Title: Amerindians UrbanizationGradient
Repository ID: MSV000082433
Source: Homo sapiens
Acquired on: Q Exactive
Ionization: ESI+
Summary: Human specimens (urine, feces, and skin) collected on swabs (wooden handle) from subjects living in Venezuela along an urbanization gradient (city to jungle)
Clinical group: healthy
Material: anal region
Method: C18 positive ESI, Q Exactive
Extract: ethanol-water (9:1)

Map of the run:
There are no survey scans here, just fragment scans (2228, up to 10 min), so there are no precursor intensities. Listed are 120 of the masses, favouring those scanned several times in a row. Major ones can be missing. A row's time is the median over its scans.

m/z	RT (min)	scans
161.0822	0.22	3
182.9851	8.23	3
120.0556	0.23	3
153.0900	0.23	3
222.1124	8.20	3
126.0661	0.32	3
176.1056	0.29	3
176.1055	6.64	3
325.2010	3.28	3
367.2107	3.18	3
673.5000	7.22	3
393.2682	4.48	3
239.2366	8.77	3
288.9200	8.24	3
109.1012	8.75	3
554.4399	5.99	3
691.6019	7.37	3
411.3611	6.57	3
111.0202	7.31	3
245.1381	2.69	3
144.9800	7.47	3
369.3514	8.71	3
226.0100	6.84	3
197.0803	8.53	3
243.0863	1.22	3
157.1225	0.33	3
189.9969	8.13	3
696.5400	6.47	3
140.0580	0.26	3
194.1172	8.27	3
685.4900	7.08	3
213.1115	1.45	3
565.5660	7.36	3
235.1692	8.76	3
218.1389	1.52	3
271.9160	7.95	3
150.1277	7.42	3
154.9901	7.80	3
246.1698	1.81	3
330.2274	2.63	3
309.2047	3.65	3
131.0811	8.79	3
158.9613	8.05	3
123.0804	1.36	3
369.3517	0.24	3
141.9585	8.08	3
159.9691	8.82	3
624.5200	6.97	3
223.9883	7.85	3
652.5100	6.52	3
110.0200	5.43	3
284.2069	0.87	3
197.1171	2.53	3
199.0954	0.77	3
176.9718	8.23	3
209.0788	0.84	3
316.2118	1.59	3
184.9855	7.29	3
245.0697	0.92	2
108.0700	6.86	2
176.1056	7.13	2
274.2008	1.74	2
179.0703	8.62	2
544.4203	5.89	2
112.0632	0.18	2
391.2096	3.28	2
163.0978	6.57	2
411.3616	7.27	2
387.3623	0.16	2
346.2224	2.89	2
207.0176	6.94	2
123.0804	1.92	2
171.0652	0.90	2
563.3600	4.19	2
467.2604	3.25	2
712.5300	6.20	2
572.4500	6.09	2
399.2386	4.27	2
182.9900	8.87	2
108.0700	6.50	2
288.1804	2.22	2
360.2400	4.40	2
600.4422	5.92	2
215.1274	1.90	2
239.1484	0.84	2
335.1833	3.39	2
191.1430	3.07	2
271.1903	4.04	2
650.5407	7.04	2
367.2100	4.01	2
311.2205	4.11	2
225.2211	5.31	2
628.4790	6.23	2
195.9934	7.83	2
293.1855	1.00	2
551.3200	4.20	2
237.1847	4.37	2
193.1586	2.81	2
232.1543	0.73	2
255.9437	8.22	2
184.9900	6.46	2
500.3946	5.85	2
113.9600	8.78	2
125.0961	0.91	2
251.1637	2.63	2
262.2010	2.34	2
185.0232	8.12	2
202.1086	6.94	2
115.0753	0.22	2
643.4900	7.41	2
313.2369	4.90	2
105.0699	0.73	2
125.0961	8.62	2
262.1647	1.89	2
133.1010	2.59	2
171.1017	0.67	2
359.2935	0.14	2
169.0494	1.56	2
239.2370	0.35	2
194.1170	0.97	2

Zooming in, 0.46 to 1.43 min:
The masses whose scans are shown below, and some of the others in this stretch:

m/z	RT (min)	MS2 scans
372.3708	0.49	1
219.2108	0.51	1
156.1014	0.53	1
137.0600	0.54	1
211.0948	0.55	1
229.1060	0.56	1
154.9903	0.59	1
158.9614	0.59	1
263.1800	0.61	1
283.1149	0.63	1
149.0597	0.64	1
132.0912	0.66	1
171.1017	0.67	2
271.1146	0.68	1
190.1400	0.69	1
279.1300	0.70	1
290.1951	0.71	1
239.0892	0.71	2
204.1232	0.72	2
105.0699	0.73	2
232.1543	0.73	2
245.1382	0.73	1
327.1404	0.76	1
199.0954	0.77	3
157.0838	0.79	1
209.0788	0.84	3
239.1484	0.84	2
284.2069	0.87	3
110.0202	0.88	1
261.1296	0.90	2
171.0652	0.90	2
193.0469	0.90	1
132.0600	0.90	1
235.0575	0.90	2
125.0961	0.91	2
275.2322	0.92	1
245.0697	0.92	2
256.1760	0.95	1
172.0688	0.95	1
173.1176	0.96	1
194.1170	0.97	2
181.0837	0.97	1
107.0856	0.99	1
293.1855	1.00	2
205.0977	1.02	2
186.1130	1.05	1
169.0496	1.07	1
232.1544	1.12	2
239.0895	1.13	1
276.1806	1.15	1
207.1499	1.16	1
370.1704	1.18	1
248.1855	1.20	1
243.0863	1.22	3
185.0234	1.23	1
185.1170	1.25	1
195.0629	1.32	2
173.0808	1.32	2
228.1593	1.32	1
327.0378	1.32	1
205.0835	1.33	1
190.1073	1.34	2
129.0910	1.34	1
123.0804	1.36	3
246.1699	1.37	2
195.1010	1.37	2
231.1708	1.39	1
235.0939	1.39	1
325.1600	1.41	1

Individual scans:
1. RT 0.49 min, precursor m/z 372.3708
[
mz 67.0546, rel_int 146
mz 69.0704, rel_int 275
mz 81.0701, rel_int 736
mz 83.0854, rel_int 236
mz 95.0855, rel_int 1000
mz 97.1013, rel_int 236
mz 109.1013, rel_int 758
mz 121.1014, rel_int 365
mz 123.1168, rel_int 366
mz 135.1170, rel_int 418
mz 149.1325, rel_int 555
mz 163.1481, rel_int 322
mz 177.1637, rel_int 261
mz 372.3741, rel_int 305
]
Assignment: Ion formula probably C27H47+. The selected precursor is its M+1 isotope peak. (p = 0.83)

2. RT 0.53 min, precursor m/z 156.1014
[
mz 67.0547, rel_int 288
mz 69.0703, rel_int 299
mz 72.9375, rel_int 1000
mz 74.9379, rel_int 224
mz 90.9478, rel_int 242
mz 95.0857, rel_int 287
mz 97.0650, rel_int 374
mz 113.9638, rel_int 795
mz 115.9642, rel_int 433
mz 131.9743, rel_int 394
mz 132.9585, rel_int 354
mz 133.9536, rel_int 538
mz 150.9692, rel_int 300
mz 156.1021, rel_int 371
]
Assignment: The ion is C8H14NO2+. Some main peaks are unassigned, so the spectrum may be mixed.

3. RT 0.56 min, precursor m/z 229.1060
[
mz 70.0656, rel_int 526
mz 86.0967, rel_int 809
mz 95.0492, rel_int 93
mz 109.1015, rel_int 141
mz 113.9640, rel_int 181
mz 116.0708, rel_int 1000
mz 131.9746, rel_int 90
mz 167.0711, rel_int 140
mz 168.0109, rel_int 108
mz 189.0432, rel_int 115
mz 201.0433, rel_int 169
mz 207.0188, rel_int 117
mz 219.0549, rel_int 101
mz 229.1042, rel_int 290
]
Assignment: Low-mass fragments fit 167.0711 C9H11O3+, 109.1015 C8H13+, 95.0492 C6H7O+, 86.0967 C5H12N+, 70.0656 C4H8N+. Often a marker: 86.0967 (leucine or isoleucine immonium), 70.0656 (proline immonium); isomers are possible. Formula: undetermined. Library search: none.

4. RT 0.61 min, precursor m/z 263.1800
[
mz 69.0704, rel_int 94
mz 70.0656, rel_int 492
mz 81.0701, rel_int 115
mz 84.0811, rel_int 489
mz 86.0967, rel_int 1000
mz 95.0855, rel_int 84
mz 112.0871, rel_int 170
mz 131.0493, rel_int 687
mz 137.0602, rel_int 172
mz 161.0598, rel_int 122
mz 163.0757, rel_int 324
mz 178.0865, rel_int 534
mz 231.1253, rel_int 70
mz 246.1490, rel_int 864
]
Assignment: Low-mass fragments fit 86.0967 C5H12N+, 84.0811 C5H10N+, 81.0701 C6H9+, 70.0656 C4H8N+, 69.0704 C5H9+. Often a marker: 86.0967 (leucine or isoleucine immonium), 84.0811 (lysine or pipecolate immonium), 70.0656 (proline immonium); isomers are possible. Formula: undetermined. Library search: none.

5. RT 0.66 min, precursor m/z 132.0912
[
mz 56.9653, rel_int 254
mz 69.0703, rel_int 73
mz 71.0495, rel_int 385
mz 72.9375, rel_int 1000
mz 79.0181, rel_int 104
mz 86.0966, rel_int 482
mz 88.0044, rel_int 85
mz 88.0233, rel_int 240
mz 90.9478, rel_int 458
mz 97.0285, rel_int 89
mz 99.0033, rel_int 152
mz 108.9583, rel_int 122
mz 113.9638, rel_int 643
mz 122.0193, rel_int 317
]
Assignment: Low-mass fragments fit 86.0966 C5H12N+, 71.0495 C4H7O+, 69.0703 C5H9+. Often a marker: 86.0966 (leucine or isoleucine immonium); isomers are possible. Formula: undetermined. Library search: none.

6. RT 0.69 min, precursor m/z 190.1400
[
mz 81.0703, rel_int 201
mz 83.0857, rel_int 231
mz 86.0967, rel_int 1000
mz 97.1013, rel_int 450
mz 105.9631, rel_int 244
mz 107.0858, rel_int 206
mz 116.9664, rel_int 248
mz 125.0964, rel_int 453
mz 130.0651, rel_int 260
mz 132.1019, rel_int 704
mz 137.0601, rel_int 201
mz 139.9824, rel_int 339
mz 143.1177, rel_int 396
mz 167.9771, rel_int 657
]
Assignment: Formula: undetermined. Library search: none.

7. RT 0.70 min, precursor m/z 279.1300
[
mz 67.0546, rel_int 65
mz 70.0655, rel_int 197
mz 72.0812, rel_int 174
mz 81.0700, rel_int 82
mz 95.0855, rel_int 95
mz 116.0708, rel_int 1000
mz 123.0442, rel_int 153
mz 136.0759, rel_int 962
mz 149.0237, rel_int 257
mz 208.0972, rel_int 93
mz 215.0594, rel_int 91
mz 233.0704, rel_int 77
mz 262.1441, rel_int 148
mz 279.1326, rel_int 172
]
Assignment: Low-mass fragments fit 136.0759 C8H10NO+, 123.0442 C7H7O2+, 116.0708 C5H10NO2+, 95.0855 C7H11+, 81.0700 C6H9+, 72.0812 C4H10N+, 70.0655 C4H8N+, 67.0546 C5H7+. Often a marker: 136.0759 (tyrosine immonium), 70.0655 (proline immonium); isomers are possible. Ranked ion formulas (unconfirmed): C9H19N4O6+ 0.35. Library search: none.

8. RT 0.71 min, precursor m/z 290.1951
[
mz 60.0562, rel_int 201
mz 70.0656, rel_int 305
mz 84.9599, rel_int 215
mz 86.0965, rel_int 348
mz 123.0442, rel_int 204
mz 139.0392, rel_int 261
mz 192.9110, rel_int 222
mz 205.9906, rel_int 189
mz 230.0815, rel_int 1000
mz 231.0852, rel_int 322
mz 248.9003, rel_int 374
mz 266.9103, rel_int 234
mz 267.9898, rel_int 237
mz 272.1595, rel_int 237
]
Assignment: Ion formula probably C14H28NO5+. This scan alone may not settle the call.

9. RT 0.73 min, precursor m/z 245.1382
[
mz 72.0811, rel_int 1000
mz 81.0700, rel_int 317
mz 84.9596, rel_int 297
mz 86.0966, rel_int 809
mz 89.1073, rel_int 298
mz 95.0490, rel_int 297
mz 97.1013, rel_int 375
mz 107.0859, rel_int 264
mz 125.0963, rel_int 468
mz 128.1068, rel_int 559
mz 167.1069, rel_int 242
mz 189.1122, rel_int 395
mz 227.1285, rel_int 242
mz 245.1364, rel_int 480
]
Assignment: Losses from the precursor: H2O to 227.1285. Low-mass fragments fit 107.0859 C8H11+, 97.1013 C7H13+, 89.1073 C4H13N2+, 86.0966 C5H12N+, 81.0700 C6H9+, 72.0811 C4H10N+. Often a marker: 86.0966 (leucine or isoleucine immonium); isomers are possible. Formula: undetermined. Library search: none.

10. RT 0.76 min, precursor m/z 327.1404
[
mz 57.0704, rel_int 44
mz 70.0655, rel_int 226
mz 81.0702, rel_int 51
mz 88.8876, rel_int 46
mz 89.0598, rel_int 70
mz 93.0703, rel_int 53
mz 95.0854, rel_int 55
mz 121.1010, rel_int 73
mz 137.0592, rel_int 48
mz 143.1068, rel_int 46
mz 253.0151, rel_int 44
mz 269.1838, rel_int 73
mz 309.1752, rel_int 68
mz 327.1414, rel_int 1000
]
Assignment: Low-mass fragments fit 143.1068 C8H15O2+, 95.0854 C7H11+, 93.0703 C7H9+, 89.0598 C4H9O2+, 81.0702 C6H9+, 70.0655 C4H8N+, 57.0704 C4H9+. Often a marker: 89.0598 (polyethylene glycol unit), 70.0655 (proline immonium); isomers are possible. Formula: undetermined. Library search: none.

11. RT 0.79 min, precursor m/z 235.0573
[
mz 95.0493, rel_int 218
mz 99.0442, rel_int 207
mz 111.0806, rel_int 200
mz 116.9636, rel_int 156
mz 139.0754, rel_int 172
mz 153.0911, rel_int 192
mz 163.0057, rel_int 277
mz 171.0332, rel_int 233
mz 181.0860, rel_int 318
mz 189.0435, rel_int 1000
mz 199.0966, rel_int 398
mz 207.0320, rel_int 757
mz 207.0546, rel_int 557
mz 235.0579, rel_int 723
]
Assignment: Ion formula probably C10H12NaO5+. This scan alone may not settle the call. Some main peaks are unassigned, so the spectrum may be mixed.

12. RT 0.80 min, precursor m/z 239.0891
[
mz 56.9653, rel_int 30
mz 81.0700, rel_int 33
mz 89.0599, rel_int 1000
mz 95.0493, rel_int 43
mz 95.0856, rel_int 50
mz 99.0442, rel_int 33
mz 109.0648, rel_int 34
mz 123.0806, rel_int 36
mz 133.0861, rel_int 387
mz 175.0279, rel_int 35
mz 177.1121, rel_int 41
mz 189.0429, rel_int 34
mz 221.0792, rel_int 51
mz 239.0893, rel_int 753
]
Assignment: Likely formula C10H16O5 ([M+Na]+, ion C10H16NaO5+). (p = 0.91).
Peak formulas, by exact mass: 89.0599 = C4H9O2+; 95.0493 = C6H7O+; 95.0856 = C7H11+; 221.0792 = C10H14NaO4+ loss of H2O; 239.0893 = C10H16NaO5+ (precursor)

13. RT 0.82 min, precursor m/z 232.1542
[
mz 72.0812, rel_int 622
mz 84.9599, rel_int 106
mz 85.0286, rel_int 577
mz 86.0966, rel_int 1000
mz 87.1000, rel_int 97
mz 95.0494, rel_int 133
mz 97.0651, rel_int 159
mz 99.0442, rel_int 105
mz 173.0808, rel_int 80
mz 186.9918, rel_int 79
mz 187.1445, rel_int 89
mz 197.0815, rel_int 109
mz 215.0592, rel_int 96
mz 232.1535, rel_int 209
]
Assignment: [M+H]+ of CAR 4:0, C11H21NO4 (rule-based lipid annotation). The spectrum gives chain length, not branching or attachment site.
Peak formulas, by exact mass: 72.0812 = C4H10N+; 85.0286 = C4H5O2+; 86.0966 = C5H12N+; 95.0494 = C6H7O+; 97.0651 = C6H9O+; 99.0442 = C5H7O2+; 173.0808 = C8H13O4+ loss of C3H9N; 232.1535 = C11H22NO4+ (precursor)

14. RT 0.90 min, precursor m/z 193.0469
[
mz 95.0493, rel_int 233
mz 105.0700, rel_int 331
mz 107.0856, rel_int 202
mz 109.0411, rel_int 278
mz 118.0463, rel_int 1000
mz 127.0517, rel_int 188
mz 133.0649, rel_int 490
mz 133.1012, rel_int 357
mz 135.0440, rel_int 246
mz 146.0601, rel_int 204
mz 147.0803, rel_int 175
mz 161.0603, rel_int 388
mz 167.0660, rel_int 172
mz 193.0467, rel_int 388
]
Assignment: The ion is C8H10NaO4+. This ion alone may not settle the call. Some main peaks are unassigned, so the spectrum may be mixed.

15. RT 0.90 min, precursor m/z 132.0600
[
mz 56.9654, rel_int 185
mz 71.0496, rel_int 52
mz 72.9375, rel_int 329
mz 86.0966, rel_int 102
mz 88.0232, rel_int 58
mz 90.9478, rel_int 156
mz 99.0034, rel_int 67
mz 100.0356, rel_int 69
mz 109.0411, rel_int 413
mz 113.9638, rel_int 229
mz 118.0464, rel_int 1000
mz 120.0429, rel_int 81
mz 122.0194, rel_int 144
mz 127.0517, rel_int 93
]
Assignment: Low-mass fragments fit 71.0496 C4H7O+. Formula: undetermined. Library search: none.

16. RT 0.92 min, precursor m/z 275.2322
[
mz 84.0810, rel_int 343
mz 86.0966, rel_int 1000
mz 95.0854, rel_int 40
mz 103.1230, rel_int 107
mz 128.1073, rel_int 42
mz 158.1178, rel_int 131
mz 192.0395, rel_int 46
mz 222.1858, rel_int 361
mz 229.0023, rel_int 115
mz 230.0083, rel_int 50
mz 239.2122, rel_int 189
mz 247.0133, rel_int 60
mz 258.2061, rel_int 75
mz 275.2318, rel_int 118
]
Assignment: Likely formula C14H30N2O3 ([M+H]+, ion C14H31N2O3+). (p = 0.75).
Peak formulas, by exact mass: 84.0810 = C5H10N+; 86.0966 = C5H12N+; 95.0854 = C7H11+; 103.1230 = C5H15N2+; 128.1073 = C7H14NO+; 158.1178 = C8H16NO2+; 222.1858 = C14H24NO+ loss of 2 H2O + NH3; 239.2122 = C14H27N2O+ loss of 2 H2O; 258.2061 = C14H28NO3+ loss of NH3; 275.2318 = C14H31N2O3+ (precursor)

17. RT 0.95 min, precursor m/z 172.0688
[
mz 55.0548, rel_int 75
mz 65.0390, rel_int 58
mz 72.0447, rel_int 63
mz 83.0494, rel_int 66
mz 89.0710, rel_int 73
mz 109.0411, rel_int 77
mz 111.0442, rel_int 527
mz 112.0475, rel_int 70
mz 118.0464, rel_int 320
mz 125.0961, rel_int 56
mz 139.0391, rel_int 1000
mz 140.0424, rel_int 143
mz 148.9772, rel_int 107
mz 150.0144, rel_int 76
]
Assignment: Likely formula C8H10O4 ([M+H]+, ion C8H11O4+). The selected precursor is its M+1 isotope peak. (p = 0.91)

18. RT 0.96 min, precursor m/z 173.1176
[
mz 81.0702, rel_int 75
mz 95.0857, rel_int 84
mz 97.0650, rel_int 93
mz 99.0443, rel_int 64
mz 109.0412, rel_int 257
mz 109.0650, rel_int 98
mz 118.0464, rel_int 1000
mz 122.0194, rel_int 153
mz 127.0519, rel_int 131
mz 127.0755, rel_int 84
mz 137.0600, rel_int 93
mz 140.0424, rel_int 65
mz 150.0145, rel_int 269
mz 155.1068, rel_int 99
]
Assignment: Likely formula C9H16O3 ([M+H]+, ion C9H17O3+). Some main peaks are unassigned, so the spectrum may be mixed.

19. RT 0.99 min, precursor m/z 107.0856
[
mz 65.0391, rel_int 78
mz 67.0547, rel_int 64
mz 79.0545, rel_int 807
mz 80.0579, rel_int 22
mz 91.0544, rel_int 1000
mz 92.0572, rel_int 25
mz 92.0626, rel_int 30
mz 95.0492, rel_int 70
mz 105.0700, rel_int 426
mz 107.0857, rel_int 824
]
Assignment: The ion is C8H11+. (p = 1.00).
Peak formulas, by exact mass: 65.0391 = C5H5+ loss of C3H6; 67.0547 = C5H7+ loss of C3H4; 79.0545 = C6H7+ loss of C2H4; 91.0544 = C7H7+ loss of CH4; 107.0857 = C8H11+ (precursor)

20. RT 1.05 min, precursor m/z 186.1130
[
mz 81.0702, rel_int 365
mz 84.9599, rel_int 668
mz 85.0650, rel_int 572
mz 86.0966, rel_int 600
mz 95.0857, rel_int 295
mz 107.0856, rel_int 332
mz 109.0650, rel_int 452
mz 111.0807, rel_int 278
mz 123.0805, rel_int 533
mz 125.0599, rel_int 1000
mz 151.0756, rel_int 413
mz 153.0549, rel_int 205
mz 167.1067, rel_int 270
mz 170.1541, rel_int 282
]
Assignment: Ion formula probably C9H16NO3+. (p = 0.59).
Peak formulas, by exact mass: 81.0702 = C6H9+; 85.0650 = C5H9O+; 95.0857 = C7H11+ loss of C2H5NO3; 107.0856 = C8H11+ loss of CH5NO3; 109.0650 = C7H9O+ loss of C2H7NO2; 111.0807 = C7H11O+ loss of C2H5NO2; 125.0599 = C7H9O2+ loss of C2H7NO; 151.0756 = C9H11O2+ loss of H2O + NH3

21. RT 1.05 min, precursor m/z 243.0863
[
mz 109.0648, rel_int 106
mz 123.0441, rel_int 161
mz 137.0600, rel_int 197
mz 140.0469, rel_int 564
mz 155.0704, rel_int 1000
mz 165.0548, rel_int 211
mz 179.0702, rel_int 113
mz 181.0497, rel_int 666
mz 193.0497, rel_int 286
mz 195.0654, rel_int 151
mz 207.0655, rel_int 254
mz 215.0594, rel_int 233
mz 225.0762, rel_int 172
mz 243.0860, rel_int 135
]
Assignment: Likely formula C11H14O6 ([M+H]+, ion C11H15O6+). (p = 0.99).
Ranked candidates for C11H14O6 [M+H]+: 2,3-dihydroxy-1-(4-hydroxy-3,5-dimethoxyphenyl)propan-1-one, COc1cc(C(=O)C(O)CO)cc(OC)c1O: 48%; methyl 2-hydroxy-2-(4-hydroxy-3,5-dimethoxyphenyl)acetate, COC(=O)C(O)c1cc(OC)c(O)c(OC)c1: 4%; not listed: 48%
Peak formulas, by exact mass: 109.0648 = C7H9O+; 123.0441 = C7H7O2+; 137.0600 = C8H9O2+; 140.0469 = C7H8O3+•; 155.0704 = C8H11O3+ loss of C3H4O3; 165.0548 = C9H9O3+ loss of C2H6O3; 179.0702 = C10H11O3+ loss of CH2O2 + H2O; 181.0497 = C9H9O4+ loss of C2H6O2; 193.0497 = C10H9O4+; 195.0654 = C10H11O4+ loss of CH4O2; 207.0655 = C11H11O4+ loss of 2 H2O; 225.0762 = C11H13O5+ loss of H2O; 243.0860 = C11H15O6+ (precursor)

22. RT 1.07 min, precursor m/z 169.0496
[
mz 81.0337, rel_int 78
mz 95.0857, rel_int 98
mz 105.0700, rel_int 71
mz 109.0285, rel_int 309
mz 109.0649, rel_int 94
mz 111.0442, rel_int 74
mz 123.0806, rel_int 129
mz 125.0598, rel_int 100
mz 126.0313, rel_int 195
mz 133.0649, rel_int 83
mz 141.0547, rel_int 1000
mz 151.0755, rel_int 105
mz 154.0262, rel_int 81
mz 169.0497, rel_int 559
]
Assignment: Likely formula C8H8O4 ([M+H]+, ion C8H9O4+). (p = 0.97).
Ranked candidates for C8H8O4 [M+H]+: 2,6-Dimethoxyquinone, COC1=CC(=O)C=C(OC)C1=O: 18%; 2,5-Dimethoxy-1,4-benzoquinone, COC1=CC(=O)C(OC)=CC1=O: 14%; 4,5-dimethoxycyclohexa-3,5-diene-1,2-dione, COC1=CC(=O)C(=O)C=C1OC: 5%; 3,5-dimethoxycyclohexa-3,5-diene-1,2-dione, COC1=CC(=O)C(=O)C(OC)=C1: 4%; not listed: 59%
Peak formulas, by exact mass: 81.0337 = C5H5O+ loss of C3H4O3; 109.0285 = C6H5O2+ loss of C2H4O2; 111.0442 = C6H7O2+ loss of C2H2O2; 125.0598 = C7H9O2+ loss of CO2; 126.0313 = C6H6O3+•; 141.0547 = C7H9O3+ loss of CO; 169.0497 = C8H9O4+ (precursor)

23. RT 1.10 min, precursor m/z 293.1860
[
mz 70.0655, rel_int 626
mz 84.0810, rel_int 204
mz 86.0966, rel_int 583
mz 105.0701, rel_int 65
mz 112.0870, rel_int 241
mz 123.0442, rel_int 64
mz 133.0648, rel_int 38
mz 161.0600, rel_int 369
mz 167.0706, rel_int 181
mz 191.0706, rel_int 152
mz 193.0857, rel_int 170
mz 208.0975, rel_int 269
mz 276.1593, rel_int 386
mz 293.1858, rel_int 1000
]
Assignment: The ion is C16H25N2O3+. (p = 0.93).
Peak formulas, by exact mass: 70.0655 = C4H8N+; 84.0810 = C5H10N+; 86.0966 = C5H12N+; 105.0701 = C8H9+; 123.0442 = C7H7O2+; 133.0648 = C9H9O+; 161.0600 = C10H9O2+; 167.0706 = C9H11O3+; 191.0706 = C11H11O3+; 193.0857 = C11H13O3+; 208.0975 = C11H14NO3+ loss of C5H11N; 276.1593 = C16H22NO3+ loss of NH3; 293.1858 = C16H25N2O3+ (precursor)

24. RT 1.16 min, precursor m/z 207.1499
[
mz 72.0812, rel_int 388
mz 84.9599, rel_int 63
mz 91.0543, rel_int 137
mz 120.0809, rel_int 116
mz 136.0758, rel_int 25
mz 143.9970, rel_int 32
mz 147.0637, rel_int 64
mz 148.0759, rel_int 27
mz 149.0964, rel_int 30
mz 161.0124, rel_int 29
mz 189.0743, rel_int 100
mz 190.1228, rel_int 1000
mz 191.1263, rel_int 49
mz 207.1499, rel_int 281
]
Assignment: Likely formula C12H18N2O ([M+H]+, ion C12H19N2O+). (p = 0.97).
Ranked candidates for C12H18N2O [M+H]+: N-(4-aminobutyl)-2-phenylacetamide, NCCCCNC(=O)Cc1ccccc1 (in silico): 22%; not listed: 78%
Peak formulas, by exact mass: 72.0812 = C4H10N+; 91.0543 = C7H7+; 120.0809 = C8H10N+ loss of C4H9NO; 190.1228 = C12H16NO+ loss of NH3; 207.1499 = C12H19N2O+ (precursor)

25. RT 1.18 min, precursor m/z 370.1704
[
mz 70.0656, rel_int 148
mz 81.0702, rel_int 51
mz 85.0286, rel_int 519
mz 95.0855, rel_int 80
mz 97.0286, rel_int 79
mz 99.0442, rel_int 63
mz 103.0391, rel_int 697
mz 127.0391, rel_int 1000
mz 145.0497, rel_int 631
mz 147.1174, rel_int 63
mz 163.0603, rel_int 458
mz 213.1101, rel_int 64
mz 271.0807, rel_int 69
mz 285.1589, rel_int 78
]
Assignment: Likely formula C14H24O10 ([M+NH4]+, ion C14H28NO10+). (p = 0.98).
Ranked candidates for C14H24O10 [M+NH4]+: CCOC1OC(COC(=O)CC(C)(O)CC(=O)O)C(O)C(O)C1O: 23%; CCOC1OC(CO)C(OC(=O)CC(C)(O)CC(=O)O)C(O)C1O: 7%; not listed: 70%
Peak formulas, by exact mass: 81.0702 = C6H9+; 85.0286 = C4H5O2+; 95.0855 = C7H11+; 97.0286 = C5H5O2+; 99.0442 = C5H7O2+; 103.0391 = C4H7O3+; 127.0391 = C6H7O3+; 145.0497 = C6H9O4+; 147.1174 = C11H15+; 163.0603 = C6H11O5+; 271.0807 = C12H15O7+

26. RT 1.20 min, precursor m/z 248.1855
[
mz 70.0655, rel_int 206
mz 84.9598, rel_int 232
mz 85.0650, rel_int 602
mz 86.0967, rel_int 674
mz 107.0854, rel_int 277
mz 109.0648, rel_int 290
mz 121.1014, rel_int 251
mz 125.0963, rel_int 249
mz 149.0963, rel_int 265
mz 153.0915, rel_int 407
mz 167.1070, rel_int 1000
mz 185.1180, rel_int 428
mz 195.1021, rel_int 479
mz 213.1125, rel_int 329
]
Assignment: The ion is C12H26NO4+. (p = 0.98).
Peak formulas, by exact mass: 85.0650 = C5H9O+; 107.0854 = C8H11+; 109.0648 = C7H9O+; 149.0963 = C10H13O+; 153.0915 = C9H13O2+; 167.1070 = C10H15O2+; 185.1180 = C10H17O3+

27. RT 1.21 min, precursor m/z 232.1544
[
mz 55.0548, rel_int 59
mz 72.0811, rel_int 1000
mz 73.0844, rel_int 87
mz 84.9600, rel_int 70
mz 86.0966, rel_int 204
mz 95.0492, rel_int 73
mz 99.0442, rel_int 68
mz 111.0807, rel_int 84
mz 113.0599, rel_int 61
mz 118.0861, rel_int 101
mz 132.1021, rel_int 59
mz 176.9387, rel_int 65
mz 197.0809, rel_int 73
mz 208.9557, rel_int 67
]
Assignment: The ion is C11H22NO4+. (p = 1.00).
Peak formulas, by exact mass: 55.0548 = C4H7+; 72.0811 = C4H10N+; 86.0966 = C5H12N+; 95.0492 = C6H7O+; 99.0442 = C5H7O2+; 111.0807 = C7H11O+; 113.0599 = C6H9O2+; 118.0861 = C5H12NO2+; 132.1021 = C6H14NO2+

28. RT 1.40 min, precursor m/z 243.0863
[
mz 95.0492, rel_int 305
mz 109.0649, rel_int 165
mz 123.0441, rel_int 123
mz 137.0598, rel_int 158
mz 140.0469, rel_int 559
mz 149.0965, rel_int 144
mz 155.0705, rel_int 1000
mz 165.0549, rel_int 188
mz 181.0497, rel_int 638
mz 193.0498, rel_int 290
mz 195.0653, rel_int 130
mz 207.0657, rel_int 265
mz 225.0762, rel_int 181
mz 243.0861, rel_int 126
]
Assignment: Likely formula C11H14O6 ([M+H]+, ion C11H15O6+). (p = 0.97). Class: Organooxygen compounds.
Ranked candidates for C11H14O6 [M+H]+: 2,3-dihydroxy-1-(4-hydroxy-3,5-dimethoxyphenyl)propan-1-one, COc1cc(C(=O)C(O)CO)cc(OC)c1O: 48%; methyl 2-hydroxy-2-(4-hydroxy-3,5-dimethoxyphenyl)acetate, COC(=O)C(O)c1cc(OC)c(O)c(OC)c1: 4%; not listed: 48%
Peak formulas, by exact mass: 95.0492 = C6H7O+; 109.0649 = C7H9O+; 123.0441 = C7H7O2+; 137.0598 = C8H9O2+; 140.0469 = C7H8O3+•; 155.0705 = C8H11O3+ loss of C3H4O3; 165.0549 = C9H9O3+ loss of C2H6O3; 181.0497 = C9H9O4+ loss of C2H6O2; 193.0498 = C10H9O4+; 195.0653 = C10H11O4+ loss of CH4O2; 207.0657 = C11H11O4+ loss of 2 H2O; 225.0762 = C11H13O5+ loss of H2O; 243.0861 = C11H15O6+ (precursor)

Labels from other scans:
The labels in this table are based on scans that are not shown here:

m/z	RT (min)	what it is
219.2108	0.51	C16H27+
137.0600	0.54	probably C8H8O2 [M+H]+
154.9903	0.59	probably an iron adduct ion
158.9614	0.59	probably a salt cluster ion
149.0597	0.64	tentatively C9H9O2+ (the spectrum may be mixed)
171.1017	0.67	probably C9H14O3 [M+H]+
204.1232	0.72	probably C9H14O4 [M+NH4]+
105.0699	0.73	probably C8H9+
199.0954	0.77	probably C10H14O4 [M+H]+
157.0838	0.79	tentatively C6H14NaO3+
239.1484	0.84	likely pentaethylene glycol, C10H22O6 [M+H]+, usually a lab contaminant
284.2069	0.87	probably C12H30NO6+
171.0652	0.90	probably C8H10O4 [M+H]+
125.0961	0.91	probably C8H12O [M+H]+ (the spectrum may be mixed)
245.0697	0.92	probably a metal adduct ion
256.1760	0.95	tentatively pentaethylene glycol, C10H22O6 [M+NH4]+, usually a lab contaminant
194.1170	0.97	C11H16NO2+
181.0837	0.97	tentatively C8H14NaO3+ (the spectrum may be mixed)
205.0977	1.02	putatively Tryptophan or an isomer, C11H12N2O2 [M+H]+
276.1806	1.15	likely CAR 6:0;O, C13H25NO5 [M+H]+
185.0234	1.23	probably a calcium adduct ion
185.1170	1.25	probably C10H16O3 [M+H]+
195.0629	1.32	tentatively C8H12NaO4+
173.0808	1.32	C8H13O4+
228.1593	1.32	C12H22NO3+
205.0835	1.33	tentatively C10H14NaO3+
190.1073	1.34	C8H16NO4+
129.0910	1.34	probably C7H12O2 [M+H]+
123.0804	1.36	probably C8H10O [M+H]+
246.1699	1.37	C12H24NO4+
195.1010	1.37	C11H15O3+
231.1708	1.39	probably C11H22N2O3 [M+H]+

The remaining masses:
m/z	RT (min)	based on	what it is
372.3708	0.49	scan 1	perhaps an isotope peak of C27H47+
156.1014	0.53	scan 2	probably C8H14NO2+ (the spectrum may be mixed)
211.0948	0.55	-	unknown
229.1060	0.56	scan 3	unknown
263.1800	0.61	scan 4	unknown
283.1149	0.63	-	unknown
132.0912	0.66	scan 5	unknown
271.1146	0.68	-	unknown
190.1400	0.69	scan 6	unknown
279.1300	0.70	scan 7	unknown
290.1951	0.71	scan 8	tentatively C14H28NO5+
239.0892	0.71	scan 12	probably C10H16O5 [M+Na]+
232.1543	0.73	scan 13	CAR 4:0, C11H21NO4 [M+H]+
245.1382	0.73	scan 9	unknown
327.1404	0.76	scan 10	unknown
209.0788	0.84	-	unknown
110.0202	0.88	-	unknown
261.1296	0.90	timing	probably [M+Na]+ of the molecule that gives 239.1484 (likely pentaethylene glycol), usually a lab contaminant
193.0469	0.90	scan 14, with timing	probably [M+Na]+ of the molecule that gives 171.0652 (C8H10O4)
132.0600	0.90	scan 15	unknown
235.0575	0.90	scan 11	tentatively C10H12NaO5+ (the spectrum may be mixed)
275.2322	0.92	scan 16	probably C14H30N2O3 [M+H]+
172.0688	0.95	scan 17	perhaps an isotope peak of C8H11O4+
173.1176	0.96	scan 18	probably C9H16O3 [M+H]+ (the spectrum may be mixed)
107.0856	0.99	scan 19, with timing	probably [M+H-H2O]+ of the molecule that gives 125.0961 (C8H12O)
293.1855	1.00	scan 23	C16H25N2O3+
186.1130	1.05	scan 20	tentatively C9H16NO3+
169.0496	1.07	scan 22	probably C8H8O4 [M+H]+
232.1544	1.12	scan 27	C11H22NO4+
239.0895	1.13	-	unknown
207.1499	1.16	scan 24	probably C12H18N2O [M+H]+
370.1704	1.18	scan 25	probably C14H24O10 [M+NH4]+
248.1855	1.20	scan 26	C12H26NO4+
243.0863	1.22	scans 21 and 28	probably C11H14O6 [M+H]+
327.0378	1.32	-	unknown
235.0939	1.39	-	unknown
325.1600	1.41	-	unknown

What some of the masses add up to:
- At 0.84 min, 2 masses probably come from one molecule, likely pentaethylene glycol (C10H22O6), usually a lab contaminant: 239.1484 [M+H]+ and 261.1296 [M+Na]+.
- At 0.90 min, 2 masses probably come from one molecule, C8H10O4: 171.0652 [M+H]+ and 193.0469 [M+Na]+.
- At 0.91 min, 2 masses probably come from one molecule, C8H12O: 125.0961 [M+H]+ and 107.0856 [M+H-H2O]+.